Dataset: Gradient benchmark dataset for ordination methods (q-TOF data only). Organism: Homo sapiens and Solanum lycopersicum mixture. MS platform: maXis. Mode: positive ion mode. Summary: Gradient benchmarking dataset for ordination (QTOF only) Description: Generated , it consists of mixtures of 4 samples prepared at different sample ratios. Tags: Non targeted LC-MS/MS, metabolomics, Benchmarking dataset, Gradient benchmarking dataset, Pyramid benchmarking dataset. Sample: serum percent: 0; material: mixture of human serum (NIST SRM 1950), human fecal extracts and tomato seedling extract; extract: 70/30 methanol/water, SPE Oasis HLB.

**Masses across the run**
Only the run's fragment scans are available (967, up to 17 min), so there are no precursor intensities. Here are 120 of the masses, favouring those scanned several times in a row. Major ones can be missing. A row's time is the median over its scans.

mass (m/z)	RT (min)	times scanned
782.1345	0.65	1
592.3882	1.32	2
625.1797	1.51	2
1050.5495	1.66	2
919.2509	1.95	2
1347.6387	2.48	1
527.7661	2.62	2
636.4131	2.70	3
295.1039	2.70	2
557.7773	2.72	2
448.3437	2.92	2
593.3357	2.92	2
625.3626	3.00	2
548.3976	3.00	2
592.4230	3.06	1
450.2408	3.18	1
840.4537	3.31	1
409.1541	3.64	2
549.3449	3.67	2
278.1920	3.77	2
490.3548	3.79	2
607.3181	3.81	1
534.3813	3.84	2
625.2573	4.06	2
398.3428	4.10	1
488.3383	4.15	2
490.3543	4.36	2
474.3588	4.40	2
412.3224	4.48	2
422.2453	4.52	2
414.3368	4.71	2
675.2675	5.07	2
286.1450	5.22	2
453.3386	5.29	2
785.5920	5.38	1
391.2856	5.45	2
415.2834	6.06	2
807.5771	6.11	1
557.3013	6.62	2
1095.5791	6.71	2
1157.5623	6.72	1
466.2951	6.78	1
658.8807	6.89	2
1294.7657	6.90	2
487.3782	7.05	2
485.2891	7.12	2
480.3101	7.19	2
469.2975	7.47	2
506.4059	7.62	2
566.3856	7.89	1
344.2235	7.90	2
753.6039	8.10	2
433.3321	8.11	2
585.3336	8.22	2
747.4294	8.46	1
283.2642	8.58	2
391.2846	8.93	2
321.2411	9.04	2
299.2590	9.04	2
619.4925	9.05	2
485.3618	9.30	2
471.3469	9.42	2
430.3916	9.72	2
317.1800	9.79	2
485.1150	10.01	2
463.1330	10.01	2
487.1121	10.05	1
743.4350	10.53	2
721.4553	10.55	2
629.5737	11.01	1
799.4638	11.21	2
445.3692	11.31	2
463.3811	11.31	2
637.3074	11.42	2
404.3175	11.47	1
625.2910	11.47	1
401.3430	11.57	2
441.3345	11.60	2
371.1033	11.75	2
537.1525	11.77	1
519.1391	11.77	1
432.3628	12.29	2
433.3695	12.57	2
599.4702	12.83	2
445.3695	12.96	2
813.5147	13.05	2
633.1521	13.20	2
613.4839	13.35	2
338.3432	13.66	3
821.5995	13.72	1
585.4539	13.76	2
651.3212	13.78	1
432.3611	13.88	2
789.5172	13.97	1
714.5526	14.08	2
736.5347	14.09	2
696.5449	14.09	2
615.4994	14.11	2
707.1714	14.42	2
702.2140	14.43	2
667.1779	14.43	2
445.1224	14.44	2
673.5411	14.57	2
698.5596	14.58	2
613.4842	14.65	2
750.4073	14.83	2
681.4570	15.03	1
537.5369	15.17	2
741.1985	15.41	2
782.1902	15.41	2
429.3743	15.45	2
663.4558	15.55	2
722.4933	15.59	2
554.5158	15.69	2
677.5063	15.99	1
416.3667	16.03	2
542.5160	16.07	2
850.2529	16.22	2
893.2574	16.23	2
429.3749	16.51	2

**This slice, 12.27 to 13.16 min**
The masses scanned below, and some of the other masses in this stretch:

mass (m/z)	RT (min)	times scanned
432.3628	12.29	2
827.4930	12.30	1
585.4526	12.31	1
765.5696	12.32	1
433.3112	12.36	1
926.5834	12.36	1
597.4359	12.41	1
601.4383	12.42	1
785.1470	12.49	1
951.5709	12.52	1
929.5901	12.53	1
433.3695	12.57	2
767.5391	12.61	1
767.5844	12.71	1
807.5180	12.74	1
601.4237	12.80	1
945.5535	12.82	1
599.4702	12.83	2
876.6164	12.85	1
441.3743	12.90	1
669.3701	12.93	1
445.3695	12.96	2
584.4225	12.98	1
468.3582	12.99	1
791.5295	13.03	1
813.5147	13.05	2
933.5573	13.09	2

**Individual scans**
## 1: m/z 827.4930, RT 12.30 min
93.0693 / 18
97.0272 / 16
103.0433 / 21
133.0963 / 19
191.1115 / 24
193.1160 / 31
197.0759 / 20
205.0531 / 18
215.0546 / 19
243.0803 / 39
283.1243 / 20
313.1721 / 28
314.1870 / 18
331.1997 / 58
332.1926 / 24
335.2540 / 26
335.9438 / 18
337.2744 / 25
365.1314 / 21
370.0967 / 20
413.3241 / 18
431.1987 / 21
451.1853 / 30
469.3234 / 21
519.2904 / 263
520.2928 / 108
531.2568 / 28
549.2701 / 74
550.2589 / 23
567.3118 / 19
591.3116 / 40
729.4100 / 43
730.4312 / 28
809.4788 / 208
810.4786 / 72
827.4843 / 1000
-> Losses from the precursor: H2O to 809.4788. By mass alone: 133.0963 C5H13N2O2+, 93.0693 C7H9+.

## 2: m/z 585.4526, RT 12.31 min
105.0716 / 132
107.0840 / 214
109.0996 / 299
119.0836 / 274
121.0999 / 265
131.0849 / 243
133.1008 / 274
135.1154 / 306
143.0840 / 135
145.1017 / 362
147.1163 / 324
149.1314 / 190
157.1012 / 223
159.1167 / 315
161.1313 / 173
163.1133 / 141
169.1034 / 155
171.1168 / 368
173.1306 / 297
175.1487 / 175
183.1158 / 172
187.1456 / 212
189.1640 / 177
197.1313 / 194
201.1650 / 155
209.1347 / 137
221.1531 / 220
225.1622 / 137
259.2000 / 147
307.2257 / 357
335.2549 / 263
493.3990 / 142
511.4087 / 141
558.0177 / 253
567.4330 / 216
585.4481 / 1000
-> Tentative composition C37H61O5+.

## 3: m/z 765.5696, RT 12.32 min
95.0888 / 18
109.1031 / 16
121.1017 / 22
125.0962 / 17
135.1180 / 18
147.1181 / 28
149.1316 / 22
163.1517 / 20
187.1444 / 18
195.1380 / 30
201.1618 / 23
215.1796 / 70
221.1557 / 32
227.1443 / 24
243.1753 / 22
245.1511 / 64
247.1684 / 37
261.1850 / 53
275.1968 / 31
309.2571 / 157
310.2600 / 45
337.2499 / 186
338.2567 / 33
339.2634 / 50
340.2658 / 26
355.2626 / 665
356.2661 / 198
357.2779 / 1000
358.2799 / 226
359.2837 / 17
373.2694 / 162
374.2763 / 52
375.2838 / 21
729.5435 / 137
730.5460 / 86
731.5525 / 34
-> Tentative composition C48H77O7+.
Fragment ions: 729.5435: C48H73O5+ | 357.2779: C24H37O2+ | 355.2626: C24H35O2+ | 309.2571: C23H33+ | 261.1850: C17H25O2+ | 215.1796: C16H23+
Possible structures for C48H76O7 [M+H]+ (probability): CC(CCC(=O)OC1CCC2(C)C(CCC3C2CC(O)C2(C)C(C(C)CCC(=O)O)CCC32)C1)C1CCC2C3CCC4CC(O)CCC4(C)C3CC(=O)C12C (15%) | none of these (85%)

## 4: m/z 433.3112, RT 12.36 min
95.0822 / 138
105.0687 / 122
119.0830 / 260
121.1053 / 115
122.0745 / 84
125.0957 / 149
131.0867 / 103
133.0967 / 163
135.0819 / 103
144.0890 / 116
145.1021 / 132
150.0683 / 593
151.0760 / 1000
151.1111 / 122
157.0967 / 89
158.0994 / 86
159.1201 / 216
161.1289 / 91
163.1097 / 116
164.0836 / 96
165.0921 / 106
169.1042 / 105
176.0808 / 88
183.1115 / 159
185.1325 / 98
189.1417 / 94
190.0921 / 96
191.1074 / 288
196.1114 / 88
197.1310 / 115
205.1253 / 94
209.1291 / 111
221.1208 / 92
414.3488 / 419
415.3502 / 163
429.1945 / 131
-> By mass alone: 151.0760 C9H11O2+, 133.0967 C5H13N2O2+.

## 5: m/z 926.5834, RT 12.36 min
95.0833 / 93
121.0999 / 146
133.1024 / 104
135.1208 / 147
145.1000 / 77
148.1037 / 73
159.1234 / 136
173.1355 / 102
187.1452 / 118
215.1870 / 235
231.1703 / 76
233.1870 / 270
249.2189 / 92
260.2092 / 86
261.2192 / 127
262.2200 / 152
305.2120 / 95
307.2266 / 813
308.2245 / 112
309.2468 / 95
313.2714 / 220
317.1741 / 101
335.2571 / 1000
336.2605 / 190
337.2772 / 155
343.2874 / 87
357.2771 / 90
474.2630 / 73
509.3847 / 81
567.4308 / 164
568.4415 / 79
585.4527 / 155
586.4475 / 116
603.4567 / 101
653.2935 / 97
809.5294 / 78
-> Tentative composition C49H85NO13P+. This scan alone may not settle the call.
Fragment ions: 603.4567: C37H64O4P+ | 586.4475: C36H60NO5+ | 585.4527: C37H61O5+ | 568.4415: C29H62NO9+ | 509.3847: C30H53O6+ | 357.2771: C24H37O2+ | 337.2772: C24H35N+• | 335.2571: C21H35O3+ | 317.1741: C19H25O4+ | 307.2266: C19H31O3+ | 305.2120: C19H29O3+

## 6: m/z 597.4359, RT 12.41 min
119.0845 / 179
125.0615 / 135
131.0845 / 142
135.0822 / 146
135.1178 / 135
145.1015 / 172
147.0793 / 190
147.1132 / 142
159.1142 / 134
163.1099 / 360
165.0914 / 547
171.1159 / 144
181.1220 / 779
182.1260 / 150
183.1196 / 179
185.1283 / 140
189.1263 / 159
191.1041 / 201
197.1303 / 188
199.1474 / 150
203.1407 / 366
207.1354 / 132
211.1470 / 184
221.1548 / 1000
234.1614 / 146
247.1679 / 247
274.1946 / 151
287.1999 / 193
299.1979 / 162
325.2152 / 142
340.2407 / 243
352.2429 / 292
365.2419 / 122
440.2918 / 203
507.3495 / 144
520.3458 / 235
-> By mass alone: 145.1015 C11H13+.

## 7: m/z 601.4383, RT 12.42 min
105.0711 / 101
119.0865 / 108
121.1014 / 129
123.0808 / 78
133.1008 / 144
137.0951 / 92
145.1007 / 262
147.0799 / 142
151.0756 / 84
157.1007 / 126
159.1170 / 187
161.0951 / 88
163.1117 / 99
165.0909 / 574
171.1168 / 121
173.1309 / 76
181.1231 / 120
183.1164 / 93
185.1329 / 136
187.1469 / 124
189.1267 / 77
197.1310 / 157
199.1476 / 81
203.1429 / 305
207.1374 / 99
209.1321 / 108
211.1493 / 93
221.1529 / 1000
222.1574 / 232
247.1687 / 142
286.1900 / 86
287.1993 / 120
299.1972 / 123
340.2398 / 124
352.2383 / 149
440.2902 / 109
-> By mass alone: 171.1168 C13H15+, 159.1170 C12H15+, 157.1007 C12H13+, 145.1007 C11H13+, 133.1008 C10H13+, 123.0808 C8H11O+, 121.1014 C9H13+.

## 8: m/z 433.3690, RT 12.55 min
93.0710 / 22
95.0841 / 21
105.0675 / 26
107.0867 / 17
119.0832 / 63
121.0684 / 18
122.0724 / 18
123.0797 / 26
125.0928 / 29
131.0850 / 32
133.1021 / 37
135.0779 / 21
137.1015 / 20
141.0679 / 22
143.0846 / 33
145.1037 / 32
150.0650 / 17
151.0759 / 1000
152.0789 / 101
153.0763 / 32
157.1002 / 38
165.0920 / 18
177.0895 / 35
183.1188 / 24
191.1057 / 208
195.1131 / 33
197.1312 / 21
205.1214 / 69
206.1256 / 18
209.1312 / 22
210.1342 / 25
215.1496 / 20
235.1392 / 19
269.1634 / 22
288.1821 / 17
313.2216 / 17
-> Tentative formulas, best first: C28H49O3+ 0.45. By mass alone: 151.0759 C9H11O2+.

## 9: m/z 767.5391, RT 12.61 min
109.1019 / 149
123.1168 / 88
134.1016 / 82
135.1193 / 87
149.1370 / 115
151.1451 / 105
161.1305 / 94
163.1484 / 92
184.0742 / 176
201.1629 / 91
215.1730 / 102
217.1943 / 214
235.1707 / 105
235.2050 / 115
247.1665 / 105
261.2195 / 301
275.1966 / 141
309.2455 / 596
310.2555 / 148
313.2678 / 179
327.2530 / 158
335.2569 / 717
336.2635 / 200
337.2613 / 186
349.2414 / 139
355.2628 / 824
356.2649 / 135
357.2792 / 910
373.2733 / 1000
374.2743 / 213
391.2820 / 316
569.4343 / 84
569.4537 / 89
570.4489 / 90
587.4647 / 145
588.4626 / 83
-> Tentative composition C42H76N2O8P+. This scan alone may not settle the call.
Fragment ions: 588.4626: C36H62NO5+ | 373.2733: C24H37O3+ | 357.2792: C24H37O2+ | 355.2628: C24H35O2+ | 335.2569: C21H35O3+ | 327.2530: C19H35O4+ | 275.1966: C13H27N2O4+ | 247.1665: C11H23N2O4+ | 235.2050: C16H27O+ | 217.1943: C16H25+ | 201.1629: C15H21+ | 184.0742: C5H15NO4P+ | 163.1484: C12H19+ | 123.1168: C9H15+ | 109.1019: C8H13+

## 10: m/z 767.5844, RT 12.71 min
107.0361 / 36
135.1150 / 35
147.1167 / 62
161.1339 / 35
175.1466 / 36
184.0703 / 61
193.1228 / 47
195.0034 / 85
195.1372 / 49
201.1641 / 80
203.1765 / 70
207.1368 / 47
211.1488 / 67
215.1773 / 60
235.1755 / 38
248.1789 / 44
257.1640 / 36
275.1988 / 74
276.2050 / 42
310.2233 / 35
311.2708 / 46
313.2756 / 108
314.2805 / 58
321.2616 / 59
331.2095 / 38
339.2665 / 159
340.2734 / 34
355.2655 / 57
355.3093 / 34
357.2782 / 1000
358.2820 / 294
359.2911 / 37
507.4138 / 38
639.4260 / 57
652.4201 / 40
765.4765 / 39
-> Likely formula C48H78O7 ([M+H]+, ion C48H79O7+). This scan alone may not settle the call.
Fragment ions: 639.4260: C39H59O7+ | 357.2782: C24H37O2+ | 339.2665: C24H35O+ | 211.1488: C16H19+ | 201.1641: C15H21+ | 195.1372: C12H19O2+ | 193.1228: C12H17O2+ | 147.1167: C11H15+
Possible structures for C48H78O7 [M+H]+ (probability): CC(CCC(=O)OC1CCC2(C)C(C1)CC(O)C1C2CCC2(C)C(C(C)CCC(=O)O)CCC12)C1CCC2C3C(O)CC4CC(O)CCC4(C)C3CCC12C (12%) | CC(CCC(=O)O)C1CCC2C3C(O)CC4CC(OC(=O)CCC(C)C5CCC6C7CCC8CC(O)CCC8(C)C7CC(O)C56C)CCC4(C)C3CCC12C (3%) | CC(CCC(=O)OC1CCC2(C)C(CCC3C2CC(O)C2(C)C(C(C)CCC(=O)O)CCC32)C1)C1CCC2C3CCC4CC(O)CCC4(C)C3CC(O)C12C (3%) | CC(CCC(=O)OC1CCC2(C)C(CCC3C2CC(O)C2(C)C(C(C)CCC(=O)O)CCC32)C1)C1CCC2C3C(O)CC4CC(O)CCC4(C)C3CCC12C (3%) | none of these (79%)

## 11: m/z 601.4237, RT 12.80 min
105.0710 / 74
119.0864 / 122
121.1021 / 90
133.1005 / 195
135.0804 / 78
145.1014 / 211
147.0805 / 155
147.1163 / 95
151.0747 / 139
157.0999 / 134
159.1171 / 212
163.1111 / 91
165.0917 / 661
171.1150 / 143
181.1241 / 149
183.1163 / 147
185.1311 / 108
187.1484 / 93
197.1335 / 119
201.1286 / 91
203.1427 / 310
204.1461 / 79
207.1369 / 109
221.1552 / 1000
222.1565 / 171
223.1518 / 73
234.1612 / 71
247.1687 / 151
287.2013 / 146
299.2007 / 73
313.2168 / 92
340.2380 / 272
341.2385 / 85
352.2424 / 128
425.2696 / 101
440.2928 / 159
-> Tentative composition C40H57O4+.
Fragment ions: 440.2928: C28H40O4+• | 425.2696: C27H37O4+ | 340.2380: C23H32O2+• | 313.2168: C21H29O2+ | 299.2007: C20H27O2+ | 287.2013: C19H27O2+ | 247.1687: C16H23O2+ | 207.1369: C13H19O2+ | 203.1427: C14H19O+ | 197.1335: C15H17+ | 187.1484: C14H19+ | 183.1163: C14H15+ | 165.0917: C10H13O2+ | 163.1111: C11H15O+ | 159.1171: C12H15+ | 151.0747: C9H11O2+ | 147.1163: C11H15+ | 147.0805: C10H11O+ | 145.1014: C11H13+ | 135.0804: C9H11O+ | 133.1005: C10H13+ | 121.1021: C9H13+ | 119.0864: C9H11+

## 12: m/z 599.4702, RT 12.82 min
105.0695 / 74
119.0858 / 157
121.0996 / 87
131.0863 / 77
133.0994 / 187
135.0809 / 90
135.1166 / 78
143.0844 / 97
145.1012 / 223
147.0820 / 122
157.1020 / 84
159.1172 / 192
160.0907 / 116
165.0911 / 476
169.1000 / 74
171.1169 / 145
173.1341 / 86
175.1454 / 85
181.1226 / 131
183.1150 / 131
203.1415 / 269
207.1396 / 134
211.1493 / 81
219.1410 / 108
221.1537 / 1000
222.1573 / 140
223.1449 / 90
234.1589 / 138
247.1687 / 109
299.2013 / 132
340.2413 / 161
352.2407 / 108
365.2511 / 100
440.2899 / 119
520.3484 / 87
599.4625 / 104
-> Tentative composition C38H63O5+. This scan alone may not settle the call.
Fragment ions: 599.4625: C38H63O5+ precursor | 440.2899: C28H40O4+• | 352.2407: C24H32O2+• | 340.2413: C23H32O2+• | 299.2013: C20H27O2+ | 247.1687: C16H23O2+ | 221.1537: C14H21O2+ | 181.1226: C11H17O2+ | 171.1169: C13H15+ | 165.0911: C10H13O2+ | 159.1172: C12H15+ | 157.1020: C12H13+ | 145.1012: C11H13+ | 135.1166: C10H15+ | 135.0809: C9H11O+ | 131.0863: C10H11+ | 119.0858: C9H11+ | 105.0695: C8H9+

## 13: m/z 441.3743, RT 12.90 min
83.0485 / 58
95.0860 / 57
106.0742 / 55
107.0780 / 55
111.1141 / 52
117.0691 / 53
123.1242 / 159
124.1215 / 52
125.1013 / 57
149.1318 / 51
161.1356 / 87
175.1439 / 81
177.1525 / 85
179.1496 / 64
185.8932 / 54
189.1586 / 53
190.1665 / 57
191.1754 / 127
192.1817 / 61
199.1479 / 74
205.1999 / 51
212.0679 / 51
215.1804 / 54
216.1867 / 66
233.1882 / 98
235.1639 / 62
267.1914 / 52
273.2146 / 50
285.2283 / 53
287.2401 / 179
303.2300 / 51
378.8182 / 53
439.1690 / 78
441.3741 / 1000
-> Tentative composition C30H49O2+.

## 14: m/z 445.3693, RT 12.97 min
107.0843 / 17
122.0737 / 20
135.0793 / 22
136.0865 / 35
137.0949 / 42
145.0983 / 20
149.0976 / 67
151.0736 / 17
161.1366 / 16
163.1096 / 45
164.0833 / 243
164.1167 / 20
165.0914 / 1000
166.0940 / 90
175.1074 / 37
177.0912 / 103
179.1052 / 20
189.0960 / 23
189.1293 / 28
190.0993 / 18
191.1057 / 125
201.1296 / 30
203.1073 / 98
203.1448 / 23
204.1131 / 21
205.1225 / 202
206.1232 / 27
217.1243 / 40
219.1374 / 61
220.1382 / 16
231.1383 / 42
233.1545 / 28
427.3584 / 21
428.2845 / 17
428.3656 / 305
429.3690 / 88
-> The ion is C29H49O3+. Class: Prenol lipids.
Fragment ions: 428.3656: C29H48O2+• | 231.1383: C15H19O2+ | 219.1374: C14H19O2+ | 205.1225: C13H17O2+ | 203.1073: C13H15O2+ | 191.1057: C12H15O2+ | 177.0912: C11H13O2+ | 165.0914: C10H13O2+ | 164.0833: C10H12O2+•

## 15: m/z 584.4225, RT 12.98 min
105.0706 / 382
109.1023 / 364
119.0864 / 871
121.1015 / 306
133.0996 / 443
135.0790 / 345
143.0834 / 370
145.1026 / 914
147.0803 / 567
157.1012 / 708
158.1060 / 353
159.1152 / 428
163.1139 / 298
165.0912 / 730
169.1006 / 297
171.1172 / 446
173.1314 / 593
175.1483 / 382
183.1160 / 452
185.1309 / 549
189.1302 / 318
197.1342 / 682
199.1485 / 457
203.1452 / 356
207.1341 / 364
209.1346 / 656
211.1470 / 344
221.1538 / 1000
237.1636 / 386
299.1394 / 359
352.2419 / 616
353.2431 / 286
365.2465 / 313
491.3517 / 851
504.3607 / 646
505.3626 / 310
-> By mass alone: 171.1172 C13H15+, 169.1006 C13H13+, 157.1012 C12H13+, 121.1015 C9H13+, 105.0706 C8H9+.

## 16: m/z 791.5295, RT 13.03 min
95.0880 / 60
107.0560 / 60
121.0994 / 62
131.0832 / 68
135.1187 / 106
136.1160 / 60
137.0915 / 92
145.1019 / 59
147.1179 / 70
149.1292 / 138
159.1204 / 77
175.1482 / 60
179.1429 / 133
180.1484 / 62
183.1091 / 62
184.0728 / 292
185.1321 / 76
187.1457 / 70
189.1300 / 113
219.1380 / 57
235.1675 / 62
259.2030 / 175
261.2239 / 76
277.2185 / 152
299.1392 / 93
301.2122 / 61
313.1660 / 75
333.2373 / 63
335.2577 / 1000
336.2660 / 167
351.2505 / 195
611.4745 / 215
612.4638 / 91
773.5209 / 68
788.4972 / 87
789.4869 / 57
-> Tentative composition C45H75O11+. This scan alone may not settle the call.
Fragment ions: 773.5209: C45H73O10+ | 611.4745: C32H67O10+ | 336.2660: C21H36O3+• | 335.2577: C21H35O3+ | 313.1660: C16H25O6+ | 219.1380: C14H19O2+ | 185.1321: C14H17+ | 179.1429: C12H19O+ | 175.1482: C13H19+ | 145.1019: C11H13+
Possible structures for C45H74O11 [M+H]+ (probability): oligomycin A, CCC1C=CC=CCC(C)C(O)C(C)(O)C(=O)C(C)C(O)C(C)C(=O)C(C)C(O)C(C)C=CC(=O)OC2C(C)C(CC1)OC1(CCC(C)C(CC(C)O)O1)C2C (14%) | none of these (86%)

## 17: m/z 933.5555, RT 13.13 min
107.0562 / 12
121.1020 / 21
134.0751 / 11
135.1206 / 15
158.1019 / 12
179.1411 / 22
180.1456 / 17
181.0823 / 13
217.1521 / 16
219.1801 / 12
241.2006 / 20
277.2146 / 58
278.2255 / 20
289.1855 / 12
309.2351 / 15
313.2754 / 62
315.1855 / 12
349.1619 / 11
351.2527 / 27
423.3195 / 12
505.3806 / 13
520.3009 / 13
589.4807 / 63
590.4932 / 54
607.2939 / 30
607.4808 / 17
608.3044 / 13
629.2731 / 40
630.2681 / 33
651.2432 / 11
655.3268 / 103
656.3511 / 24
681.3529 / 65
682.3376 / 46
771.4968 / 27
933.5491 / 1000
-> Losses from the precursor: C6H10O5 to 771.4968. By mass alone: 121.1020 C9H13+.

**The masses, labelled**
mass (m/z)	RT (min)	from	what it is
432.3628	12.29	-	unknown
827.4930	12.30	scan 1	unknown
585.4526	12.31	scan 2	tentatively C37H61O5+
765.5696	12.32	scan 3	tentatively C48H77O7+
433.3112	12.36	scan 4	unknown
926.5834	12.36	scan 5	tentatively C49H85NO13P+
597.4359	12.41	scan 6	unknown
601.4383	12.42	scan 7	unknown
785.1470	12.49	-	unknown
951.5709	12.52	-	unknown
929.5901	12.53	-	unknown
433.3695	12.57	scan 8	unknown
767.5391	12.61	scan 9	tentatively C42H76N2O8P+
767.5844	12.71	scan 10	probably C48H78O7 [M+H]+
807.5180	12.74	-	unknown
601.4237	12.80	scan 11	tentatively C40H57O4+
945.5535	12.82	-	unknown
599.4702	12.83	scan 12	tentatively C38H63O5+
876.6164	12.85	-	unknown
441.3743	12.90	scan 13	tentatively C30H49O2+
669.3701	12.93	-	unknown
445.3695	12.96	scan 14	C29H49O3+
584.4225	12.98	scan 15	unknown
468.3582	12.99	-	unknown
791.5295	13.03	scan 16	tentatively C45H75O11+
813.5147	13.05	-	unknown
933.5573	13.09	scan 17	unknown